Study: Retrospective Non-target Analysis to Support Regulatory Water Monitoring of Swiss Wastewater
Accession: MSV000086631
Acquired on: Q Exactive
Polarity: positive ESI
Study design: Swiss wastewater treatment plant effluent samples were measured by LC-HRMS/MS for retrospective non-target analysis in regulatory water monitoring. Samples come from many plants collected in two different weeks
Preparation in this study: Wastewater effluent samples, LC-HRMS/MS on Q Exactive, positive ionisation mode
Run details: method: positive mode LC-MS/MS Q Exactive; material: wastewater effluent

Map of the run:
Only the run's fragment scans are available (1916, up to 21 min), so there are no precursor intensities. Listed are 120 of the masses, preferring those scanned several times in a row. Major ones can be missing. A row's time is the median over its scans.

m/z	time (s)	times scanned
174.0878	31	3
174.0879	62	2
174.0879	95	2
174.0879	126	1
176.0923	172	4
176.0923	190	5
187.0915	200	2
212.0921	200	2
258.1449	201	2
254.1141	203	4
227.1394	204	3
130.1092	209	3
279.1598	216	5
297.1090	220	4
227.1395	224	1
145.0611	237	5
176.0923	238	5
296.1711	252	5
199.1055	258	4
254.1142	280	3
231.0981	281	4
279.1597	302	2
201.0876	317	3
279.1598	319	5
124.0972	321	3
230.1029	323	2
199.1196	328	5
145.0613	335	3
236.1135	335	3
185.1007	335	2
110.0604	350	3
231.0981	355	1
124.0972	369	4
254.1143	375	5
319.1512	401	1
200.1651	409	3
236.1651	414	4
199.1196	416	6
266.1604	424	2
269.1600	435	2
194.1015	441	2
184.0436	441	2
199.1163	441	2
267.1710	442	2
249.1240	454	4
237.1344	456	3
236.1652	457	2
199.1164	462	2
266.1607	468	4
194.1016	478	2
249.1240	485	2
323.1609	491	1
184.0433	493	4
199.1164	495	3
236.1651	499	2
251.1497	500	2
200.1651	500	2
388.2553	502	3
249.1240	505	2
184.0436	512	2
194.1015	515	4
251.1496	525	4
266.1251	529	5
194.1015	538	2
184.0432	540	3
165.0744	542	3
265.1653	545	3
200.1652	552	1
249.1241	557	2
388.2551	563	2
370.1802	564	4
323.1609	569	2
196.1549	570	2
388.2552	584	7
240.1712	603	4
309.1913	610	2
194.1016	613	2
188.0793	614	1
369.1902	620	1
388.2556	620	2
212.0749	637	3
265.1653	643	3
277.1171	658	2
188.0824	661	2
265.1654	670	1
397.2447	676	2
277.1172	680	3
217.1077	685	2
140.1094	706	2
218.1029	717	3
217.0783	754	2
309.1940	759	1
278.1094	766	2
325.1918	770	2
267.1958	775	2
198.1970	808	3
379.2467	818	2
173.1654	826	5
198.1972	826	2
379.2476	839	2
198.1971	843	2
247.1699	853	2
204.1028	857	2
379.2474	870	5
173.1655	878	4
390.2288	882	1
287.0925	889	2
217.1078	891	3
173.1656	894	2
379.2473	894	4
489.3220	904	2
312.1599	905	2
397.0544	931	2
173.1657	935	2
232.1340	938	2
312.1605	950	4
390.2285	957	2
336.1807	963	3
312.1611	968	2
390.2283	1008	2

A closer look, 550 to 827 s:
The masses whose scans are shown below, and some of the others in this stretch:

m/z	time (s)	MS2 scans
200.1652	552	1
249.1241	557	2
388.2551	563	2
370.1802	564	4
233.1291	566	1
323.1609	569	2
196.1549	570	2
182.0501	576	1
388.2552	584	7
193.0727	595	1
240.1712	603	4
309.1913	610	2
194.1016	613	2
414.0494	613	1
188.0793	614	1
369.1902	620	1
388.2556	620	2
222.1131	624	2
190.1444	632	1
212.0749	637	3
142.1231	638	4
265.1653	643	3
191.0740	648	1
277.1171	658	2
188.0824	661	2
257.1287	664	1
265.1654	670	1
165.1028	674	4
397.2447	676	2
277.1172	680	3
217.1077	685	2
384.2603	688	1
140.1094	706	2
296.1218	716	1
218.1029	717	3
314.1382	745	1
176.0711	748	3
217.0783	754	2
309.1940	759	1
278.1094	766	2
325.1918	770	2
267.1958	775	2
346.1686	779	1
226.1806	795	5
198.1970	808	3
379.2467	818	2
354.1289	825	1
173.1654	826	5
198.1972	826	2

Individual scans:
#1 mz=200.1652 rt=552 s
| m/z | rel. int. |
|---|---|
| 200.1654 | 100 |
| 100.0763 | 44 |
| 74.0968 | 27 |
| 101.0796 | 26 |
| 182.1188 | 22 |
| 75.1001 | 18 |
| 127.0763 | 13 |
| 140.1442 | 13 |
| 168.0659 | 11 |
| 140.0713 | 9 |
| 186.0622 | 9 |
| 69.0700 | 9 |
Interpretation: Composition C11H22NO2+; not identified further.
Peaks:
- 69.0700 C5H9+
- 74.0968 C4H12N+
- 100.0763 C5H10NO+
- 127.0763 C7H11O2+ loss of C4H11N
- 140.1442 C9H18N+ loss of C2H4O2
- 200.1654 C11H22NO2+ (precursor)

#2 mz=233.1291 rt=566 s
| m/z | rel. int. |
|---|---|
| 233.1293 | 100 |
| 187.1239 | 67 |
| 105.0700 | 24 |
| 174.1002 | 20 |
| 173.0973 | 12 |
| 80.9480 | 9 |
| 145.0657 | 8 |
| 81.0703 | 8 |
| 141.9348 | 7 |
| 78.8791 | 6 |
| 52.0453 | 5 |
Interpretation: C13H17N2O2+; most likely C13H16N2O2 as [M+H]+. No structure assigned.
Candidates for C13H16N2O2 [M+H]+, with the chance of each:
- Pirmagrel, O=C(O)CCCCCc1cccc2cncn12 0.45
- none of these 0.55
Peaks:
- 81.0703 C6H9+
- 105.0700 C8H9+
- 145.0657 C10H9O+ loss of C3H8N2O
- 173.0973 C12H13O+ loss of CH4N2O
- 187.1239 C12H15N2+ loss of CH2O2
- 233.1293 C13H17N2O2+ (precursor)

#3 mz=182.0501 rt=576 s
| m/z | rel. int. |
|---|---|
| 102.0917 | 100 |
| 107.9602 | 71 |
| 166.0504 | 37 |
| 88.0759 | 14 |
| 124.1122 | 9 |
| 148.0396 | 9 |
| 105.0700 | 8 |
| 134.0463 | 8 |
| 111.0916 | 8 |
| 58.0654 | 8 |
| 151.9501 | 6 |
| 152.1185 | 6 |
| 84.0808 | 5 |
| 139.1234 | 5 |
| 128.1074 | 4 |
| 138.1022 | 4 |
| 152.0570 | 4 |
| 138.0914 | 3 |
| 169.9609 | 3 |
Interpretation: Low-mass fragments fit 134.0463 C5H4N5+, 105.0700 C8H9+, 102.0917 C5H12NO+, 88.0759 C4H10NO+, 84.0808 C5H10N+, 58.0654 C3H8N+.

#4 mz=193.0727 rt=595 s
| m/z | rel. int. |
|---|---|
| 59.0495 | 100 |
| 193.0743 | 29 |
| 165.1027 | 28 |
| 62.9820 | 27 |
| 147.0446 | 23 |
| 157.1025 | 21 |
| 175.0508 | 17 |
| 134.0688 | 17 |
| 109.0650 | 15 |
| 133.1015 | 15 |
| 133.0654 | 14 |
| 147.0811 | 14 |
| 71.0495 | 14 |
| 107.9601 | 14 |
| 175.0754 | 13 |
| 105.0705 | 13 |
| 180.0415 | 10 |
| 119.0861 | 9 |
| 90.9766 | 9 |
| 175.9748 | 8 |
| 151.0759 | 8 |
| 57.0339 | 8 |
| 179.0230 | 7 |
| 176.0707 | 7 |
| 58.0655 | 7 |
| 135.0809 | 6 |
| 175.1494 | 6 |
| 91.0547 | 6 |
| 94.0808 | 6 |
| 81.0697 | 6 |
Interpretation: Low-mass fragments fit 151.0759 C9H11O2+, 135.0809 C9H11O+, 119.0861 C9H11+, 91.0547 C7H7+, 81.0697 C6H9+, 71.0495 C4H7O+, 59.0495 C3H7O+, 58.0655 C3H8N+, 57.0339 C3H5O+.

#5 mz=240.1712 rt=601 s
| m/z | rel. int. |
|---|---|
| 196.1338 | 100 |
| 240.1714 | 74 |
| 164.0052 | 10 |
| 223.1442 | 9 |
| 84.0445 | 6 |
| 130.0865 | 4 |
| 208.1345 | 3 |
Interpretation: Composition C12H22N3O2+; not identified further.
Peaks:
- 84.0445 C4H6NO+
- 196.1338 C11H18NO2+ loss of CH4N2
- 223.1442 C12H19N2O2+ loss of NH3
- 240.1714 C12H22N3O2+ (precursor)

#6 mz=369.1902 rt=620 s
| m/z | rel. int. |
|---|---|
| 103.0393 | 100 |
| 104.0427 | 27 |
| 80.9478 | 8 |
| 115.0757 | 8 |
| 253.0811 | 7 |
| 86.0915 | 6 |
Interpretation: Low-mass fragments fit 115.0757 C6H11O2+, 103.0393 C4H7O3+.

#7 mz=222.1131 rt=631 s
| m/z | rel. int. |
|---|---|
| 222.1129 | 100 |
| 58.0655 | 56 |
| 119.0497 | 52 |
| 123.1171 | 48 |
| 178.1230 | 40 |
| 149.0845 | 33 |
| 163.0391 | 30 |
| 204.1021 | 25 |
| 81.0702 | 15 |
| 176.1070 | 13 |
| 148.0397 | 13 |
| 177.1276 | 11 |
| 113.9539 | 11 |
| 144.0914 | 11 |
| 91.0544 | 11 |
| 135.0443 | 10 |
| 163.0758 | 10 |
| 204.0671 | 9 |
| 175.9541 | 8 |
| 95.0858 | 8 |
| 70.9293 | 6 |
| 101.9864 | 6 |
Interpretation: Composition C12H16NO3+; not identified further.
Peaks:
- 58.0655 C3H8N+
- 81.0702 C6H9+
- 91.0544 C7H7+
- 95.0858 C7H11+
- 119.0497 C8H7O+
- 123.1171 C9H15+ loss of C3HNO3
- 135.0443 C8H7O2+ loss of C4H9NO
- 148.0397 C8H6NO2+ loss of C4H10O
- 149.0845 C9H11NO+•
- 163.0391 C9H7O3+ loss of C3H9N
- 163.0758 C10H11O2+ loss of C2H5NO
- 176.1070 C11H14NO+ loss of CH2O2
- 178.1230 C11H16NO+ loss of CO2
- 204.1021 C12H14NO2+ loss of H2O
- 222.1129 C12H16NO3+ (precursor)

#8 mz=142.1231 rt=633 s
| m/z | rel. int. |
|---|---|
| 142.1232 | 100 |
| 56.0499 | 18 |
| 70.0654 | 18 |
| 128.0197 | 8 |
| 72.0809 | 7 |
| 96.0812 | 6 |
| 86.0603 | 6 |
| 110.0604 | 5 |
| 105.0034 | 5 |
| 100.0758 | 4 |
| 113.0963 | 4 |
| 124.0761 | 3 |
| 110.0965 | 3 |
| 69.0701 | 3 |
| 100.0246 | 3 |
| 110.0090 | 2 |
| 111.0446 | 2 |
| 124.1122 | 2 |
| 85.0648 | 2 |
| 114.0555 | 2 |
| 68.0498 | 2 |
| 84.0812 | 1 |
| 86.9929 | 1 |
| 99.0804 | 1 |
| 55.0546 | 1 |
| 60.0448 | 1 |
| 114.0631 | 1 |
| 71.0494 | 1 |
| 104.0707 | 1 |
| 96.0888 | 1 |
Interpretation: Composition C8H16NO+; not identified further.
Peaks:
- 55.0546 C4H7+ loss of C4H9NO
- 56.0499 C3H6N+ loss of C5H10O
- 60.0448 C2H6NO+ loss of C6H10
- 68.0498 C4H6N+ loss of C4H10O
- 69.0701 C5H9+ loss of C3H7NO
- 70.0654 C4H8N+ loss of C4H8O
- 71.0494 C4H7O+ loss of C4H9N
- 72.0809 C4H10N+ loss of C4H6O
- 84.0812 C5H10N+ loss of C3H6O
- 85.0648 C5H9O+ loss of C3H7N
- 86.0603 C4H8NO+ loss of C4H8
- 96.0812 C6H10N+ loss of C2H6O
- 99.0804 C6H11O+ loss of C2H5N
- 100.0758 C5H10NO+ loss of C3H6
- 110.0965 C7H12N+ loss of CH4O
- 113.0963 C7H13O+ loss of CH3N
- 124.1122 C8H14N+ loss of H2O
- 142.1232 C8H16NO+ (precursor)

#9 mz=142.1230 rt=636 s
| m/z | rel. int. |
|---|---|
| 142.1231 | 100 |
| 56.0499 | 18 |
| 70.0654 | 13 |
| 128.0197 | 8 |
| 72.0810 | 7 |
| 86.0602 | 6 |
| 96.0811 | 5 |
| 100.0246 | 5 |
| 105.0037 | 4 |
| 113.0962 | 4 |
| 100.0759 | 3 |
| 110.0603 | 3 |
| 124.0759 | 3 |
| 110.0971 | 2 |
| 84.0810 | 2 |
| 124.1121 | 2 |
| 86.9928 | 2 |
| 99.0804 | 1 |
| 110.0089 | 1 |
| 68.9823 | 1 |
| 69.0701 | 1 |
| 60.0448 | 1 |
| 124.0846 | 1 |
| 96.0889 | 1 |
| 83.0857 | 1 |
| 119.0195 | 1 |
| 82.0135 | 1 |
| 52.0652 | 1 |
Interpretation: Composition C8H16NO+; not identified further.
Peaks:
- 56.0499 C3H6N+ loss of C5H10O
- 60.0448 C2H6NO+ loss of C6H10
- 69.0701 C5H9+ loss of C3H7NO
- 70.0654 C4H8N+ loss of C4H8O
- 72.0810 C4H10N+ loss of C4H6O
- 83.0857 C6H11+ loss of C2H5NO
- 84.0810 C5H10N+ loss of C3H6O
- 86.0602 C4H8NO+ loss of C4H8
- 96.0811 C6H10N+ loss of C2H6O
- 99.0804 C6H11O+ loss of C2H5N
- 100.0759 C5H10NO+ loss of C3H6
- 110.0971 C7H12N+ loss of CH4O
- 113.0962 C7H13O+ loss of CH3N
- 124.1121 C8H14N+ loss of H2O
- 142.1231 C8H16NO+ (precursor)

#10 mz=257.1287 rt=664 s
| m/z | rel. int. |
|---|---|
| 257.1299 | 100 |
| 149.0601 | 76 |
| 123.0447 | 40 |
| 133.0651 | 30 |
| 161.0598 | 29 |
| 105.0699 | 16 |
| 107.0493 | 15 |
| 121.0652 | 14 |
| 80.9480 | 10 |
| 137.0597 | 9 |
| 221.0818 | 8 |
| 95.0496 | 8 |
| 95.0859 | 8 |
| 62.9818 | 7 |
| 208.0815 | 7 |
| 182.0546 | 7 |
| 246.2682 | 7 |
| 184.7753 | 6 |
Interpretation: Composition C15H17N2O2+; not identified further.
Peaks:
- 95.0496 C6H7O+
- 95.0859 C7H11+
- 105.0699 C8H9+
- 107.0493 C7H7O+
- 121.0652 C8H9O+
- 123.0447 C7H7O2+
- 133.0651 C9H9O+
- 137.0597 C8H9O2+
- 149.0601 C9H9O2+
- 161.0598 C10H9O2+ loss of C5H8N2
- 257.1299 C15H17N2O2+ (precursor)

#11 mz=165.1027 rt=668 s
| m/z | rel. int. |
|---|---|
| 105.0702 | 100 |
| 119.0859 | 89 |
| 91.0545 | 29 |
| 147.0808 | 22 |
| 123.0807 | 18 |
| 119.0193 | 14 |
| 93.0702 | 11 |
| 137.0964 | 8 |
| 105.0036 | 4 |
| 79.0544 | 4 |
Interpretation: Composition C9H13N2O+; not identified further. Class: Benzene and substituted derivatives.
Peaks:
- 79.0544 C6H7+ loss of C3H6N2O
- 91.0545 C7H7+ loss of C2H6N2O
- 93.0702 C7H9+ loss of C2H4N2O
- 105.0702 C8H9+ loss of CH4N2O
- 123.0807 C8H11O+ loss of CH2N2

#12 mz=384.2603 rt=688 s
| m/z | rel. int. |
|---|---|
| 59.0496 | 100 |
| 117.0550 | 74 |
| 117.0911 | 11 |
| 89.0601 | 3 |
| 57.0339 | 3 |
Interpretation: C17H38NO8+; most likely C17H34O8 as [M+NH4]+. No structure assigned.
Peaks:
- 59.0496 C3H7O+
- 117.0550 C5H9O3+
- 117.0911 C6H13O2+

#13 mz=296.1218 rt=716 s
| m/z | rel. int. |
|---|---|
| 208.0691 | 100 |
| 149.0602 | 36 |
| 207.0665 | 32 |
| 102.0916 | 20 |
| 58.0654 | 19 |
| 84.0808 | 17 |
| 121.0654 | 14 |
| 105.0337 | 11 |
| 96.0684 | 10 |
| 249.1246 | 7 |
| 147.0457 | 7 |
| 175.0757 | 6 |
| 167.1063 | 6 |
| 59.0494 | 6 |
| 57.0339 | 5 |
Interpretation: Low-mass fragments fit 102.0916 C5H12NO+, 84.0808 C5H10N+, 59.0494 C3H7O+, 58.0654 C3H8N+.

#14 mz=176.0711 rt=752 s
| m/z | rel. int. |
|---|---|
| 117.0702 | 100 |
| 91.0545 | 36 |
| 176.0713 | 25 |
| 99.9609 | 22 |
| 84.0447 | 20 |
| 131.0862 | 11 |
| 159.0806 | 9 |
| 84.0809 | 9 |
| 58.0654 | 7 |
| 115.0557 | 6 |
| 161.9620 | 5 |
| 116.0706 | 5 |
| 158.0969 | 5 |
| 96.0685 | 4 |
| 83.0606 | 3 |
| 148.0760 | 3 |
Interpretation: Composition C10H10NO2+; not identified further.
Peaks:
- 84.0447 C4H6NO+ loss of C6H4O
- 91.0545 C7H7+ loss of C3H3NO2
- 117.0702 C9H9+ loss of CHNO2
- 176.0713 C10H10NO2+ (precursor)

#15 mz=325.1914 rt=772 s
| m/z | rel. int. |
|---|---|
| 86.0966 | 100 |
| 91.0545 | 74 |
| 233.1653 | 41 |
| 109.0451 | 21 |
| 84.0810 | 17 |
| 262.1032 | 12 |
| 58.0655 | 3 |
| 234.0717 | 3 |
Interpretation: Composition C20H25N2O2+; not identified further.
Peaks:
- 84.0810 C5H10N+
- 86.0966 C5H12N+
- 91.0545 C7H7+
- 233.1653 C14H21N2O+ loss of C6H4O

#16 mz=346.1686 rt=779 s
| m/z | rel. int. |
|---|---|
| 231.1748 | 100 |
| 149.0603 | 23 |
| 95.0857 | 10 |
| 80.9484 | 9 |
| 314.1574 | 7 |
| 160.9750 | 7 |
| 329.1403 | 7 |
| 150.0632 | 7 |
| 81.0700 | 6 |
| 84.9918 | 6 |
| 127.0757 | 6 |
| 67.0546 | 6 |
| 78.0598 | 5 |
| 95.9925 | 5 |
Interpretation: Formula candidates: C19H25ClN3O+, score 0.48; C18H25N3O2P+, score 0.10. Low-mass fragments fit 127.0757 C7H11O2+, 95.0857 C7H11+, 81.0700 C6H9+, 67.0546 C5H7+.

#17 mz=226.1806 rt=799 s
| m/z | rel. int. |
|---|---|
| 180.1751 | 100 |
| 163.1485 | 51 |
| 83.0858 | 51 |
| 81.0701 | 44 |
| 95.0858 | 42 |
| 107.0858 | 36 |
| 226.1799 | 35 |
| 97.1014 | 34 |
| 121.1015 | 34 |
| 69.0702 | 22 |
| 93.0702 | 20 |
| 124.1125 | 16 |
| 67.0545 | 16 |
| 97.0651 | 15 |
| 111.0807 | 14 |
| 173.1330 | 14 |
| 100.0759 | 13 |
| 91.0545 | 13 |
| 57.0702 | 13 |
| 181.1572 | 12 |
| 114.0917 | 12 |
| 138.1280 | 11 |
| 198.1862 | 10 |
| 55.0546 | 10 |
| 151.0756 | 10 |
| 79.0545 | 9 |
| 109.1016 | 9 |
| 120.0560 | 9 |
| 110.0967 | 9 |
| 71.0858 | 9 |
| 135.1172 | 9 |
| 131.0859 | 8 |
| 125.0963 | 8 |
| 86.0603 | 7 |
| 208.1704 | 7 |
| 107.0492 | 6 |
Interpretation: Composition C13H24NO2+; not identified further.
Candidates, with the chance of each:
- 13-amino-13-oxotridecanoic acid, NC(=O)CCCCCCCCCCCC(=O)O as [M+H-H2O]+ (in silico) 0.09
- azacyclotetradecane-2,14-dione, O=C1CCCCCCCCCCCC(=O)N1 as [M+H]+ 0.03
- 12-(methylamino)-12-oxododecanoic acid, CNC(=O)CCCCCCCCCCC(=O)O as [M+H-H2O]+ 0.03
- none of these 0.85
Peaks:
- 55.0546 C4H7+
- 57.0702 C4H9+
- 67.0545 C5H7+
- 69.0702 C5H9+
- 71.0858 C5H11+
- 79.0545 C6H7+
- 81.0701 C6H9+
- 83.0858 C6H11+
- 86.0603 C4H8NO+
- 91.0545 C7H7+
- 93.0702 C7H9+
- 95.0858 C7H11+
- 97.0651 C6H9O+
- 97.1014 C7H13+
- 100.0759 C5H10NO+
- 107.0492 C7H7O+
- 107.0858 C8H11+
- 109.1016 C8H13+
- 110.0967 C7H12N+
- 111.0807 C7H11O+
- 114.0917 C6H12NO+
- 121.1015 C9H13+
- 124.1125 C8H14N+
- 125.0963 C8H13O+
- 131.0859 C10H11+
- 135.1172 C10H15+ loss of C3H9NO2
- 138.1280 C9H16N+ loss of C4H8O2
- 163.1485 C12H19+ loss of CH5NO2
- 173.1330 C13H17+ loss of 2 H2O + NH3
- 180.1751 C12H22N+ loss of CH2O2
- 198.1862 C12H24NO+ loss of CO
- 208.1704 C13H22NO+ loss of H2O
- 226.1799 C13H24NO2+ (precursor)

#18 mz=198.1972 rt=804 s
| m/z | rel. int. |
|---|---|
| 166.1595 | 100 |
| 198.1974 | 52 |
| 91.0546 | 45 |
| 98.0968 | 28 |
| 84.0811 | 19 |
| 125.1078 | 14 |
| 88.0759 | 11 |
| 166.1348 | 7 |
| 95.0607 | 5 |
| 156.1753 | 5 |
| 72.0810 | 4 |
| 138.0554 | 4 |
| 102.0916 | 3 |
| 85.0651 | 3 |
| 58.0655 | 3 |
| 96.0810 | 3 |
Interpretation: C11H24N3+; most likely C11H23N3 as [M+H]+. No structure assigned.

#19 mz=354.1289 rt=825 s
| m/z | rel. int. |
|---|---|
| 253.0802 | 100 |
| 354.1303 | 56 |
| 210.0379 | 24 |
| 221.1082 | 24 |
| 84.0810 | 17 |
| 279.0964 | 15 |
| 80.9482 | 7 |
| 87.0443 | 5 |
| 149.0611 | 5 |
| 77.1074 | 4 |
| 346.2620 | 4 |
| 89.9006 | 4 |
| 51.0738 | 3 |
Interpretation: Formula only (level 4): C16H20FN3O3S, [M+H]+.
Peaks:
- 84.0810 C5H10N+
- 87.0443 C4H7O2+
- 210.0379 C13H8NS+
- 221.1082 C15H13N2+
- 253.0802 C15H13N2S+
- 279.0964 C14H16FN2OS+ loss of C2H5NO2
- 354.1303 C16H21FN3O3S+ (precursor)

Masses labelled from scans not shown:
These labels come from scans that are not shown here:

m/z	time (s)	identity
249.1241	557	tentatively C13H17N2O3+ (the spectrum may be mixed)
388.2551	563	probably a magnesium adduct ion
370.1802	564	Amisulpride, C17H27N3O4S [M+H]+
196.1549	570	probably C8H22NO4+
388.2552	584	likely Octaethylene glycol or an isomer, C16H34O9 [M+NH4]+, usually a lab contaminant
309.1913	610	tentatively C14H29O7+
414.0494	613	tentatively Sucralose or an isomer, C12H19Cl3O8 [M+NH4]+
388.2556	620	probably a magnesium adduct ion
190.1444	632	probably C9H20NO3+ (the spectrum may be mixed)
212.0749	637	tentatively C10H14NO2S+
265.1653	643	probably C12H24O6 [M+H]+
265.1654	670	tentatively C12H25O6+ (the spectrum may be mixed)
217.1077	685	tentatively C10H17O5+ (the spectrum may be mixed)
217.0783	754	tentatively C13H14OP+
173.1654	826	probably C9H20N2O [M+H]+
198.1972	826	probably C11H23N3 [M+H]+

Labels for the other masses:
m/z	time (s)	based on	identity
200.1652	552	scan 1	C11H22NO2+
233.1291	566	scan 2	probably C13H16N2O2 [M+H]+
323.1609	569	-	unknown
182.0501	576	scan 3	unknown
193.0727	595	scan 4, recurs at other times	unknown (perhaps background, or a peak's tail)
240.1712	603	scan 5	C12H22N3O2+
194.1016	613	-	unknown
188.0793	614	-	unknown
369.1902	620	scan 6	unknown
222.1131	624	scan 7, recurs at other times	C12H16NO3+ (perhaps background, or a peak's tail)
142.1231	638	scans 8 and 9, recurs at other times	C8H16NO+ (perhaps background, or a peak's tail)
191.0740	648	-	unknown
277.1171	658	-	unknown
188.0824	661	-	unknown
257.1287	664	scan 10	C15H17N2O2+
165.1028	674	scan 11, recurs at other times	C9H13N2O+ (perhaps background, or a peak's tail)
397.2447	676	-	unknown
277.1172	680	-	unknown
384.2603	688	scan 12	probably C17H34O8 [M+NH4]+
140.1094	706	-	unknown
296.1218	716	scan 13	unknown
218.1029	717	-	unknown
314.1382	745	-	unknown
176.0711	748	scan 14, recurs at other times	C10H10NO2+ (perhaps background, or a peak's tail)
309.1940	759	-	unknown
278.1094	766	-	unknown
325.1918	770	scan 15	C20H25N2O2+
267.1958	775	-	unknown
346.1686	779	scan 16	unknown
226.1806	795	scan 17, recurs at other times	C13H24NO2+ (perhaps background, or a peak's tail)
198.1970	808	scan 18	probably C11H23N3 [M+H]+
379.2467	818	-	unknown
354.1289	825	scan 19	probably C16H20FN3O3S [M+H]+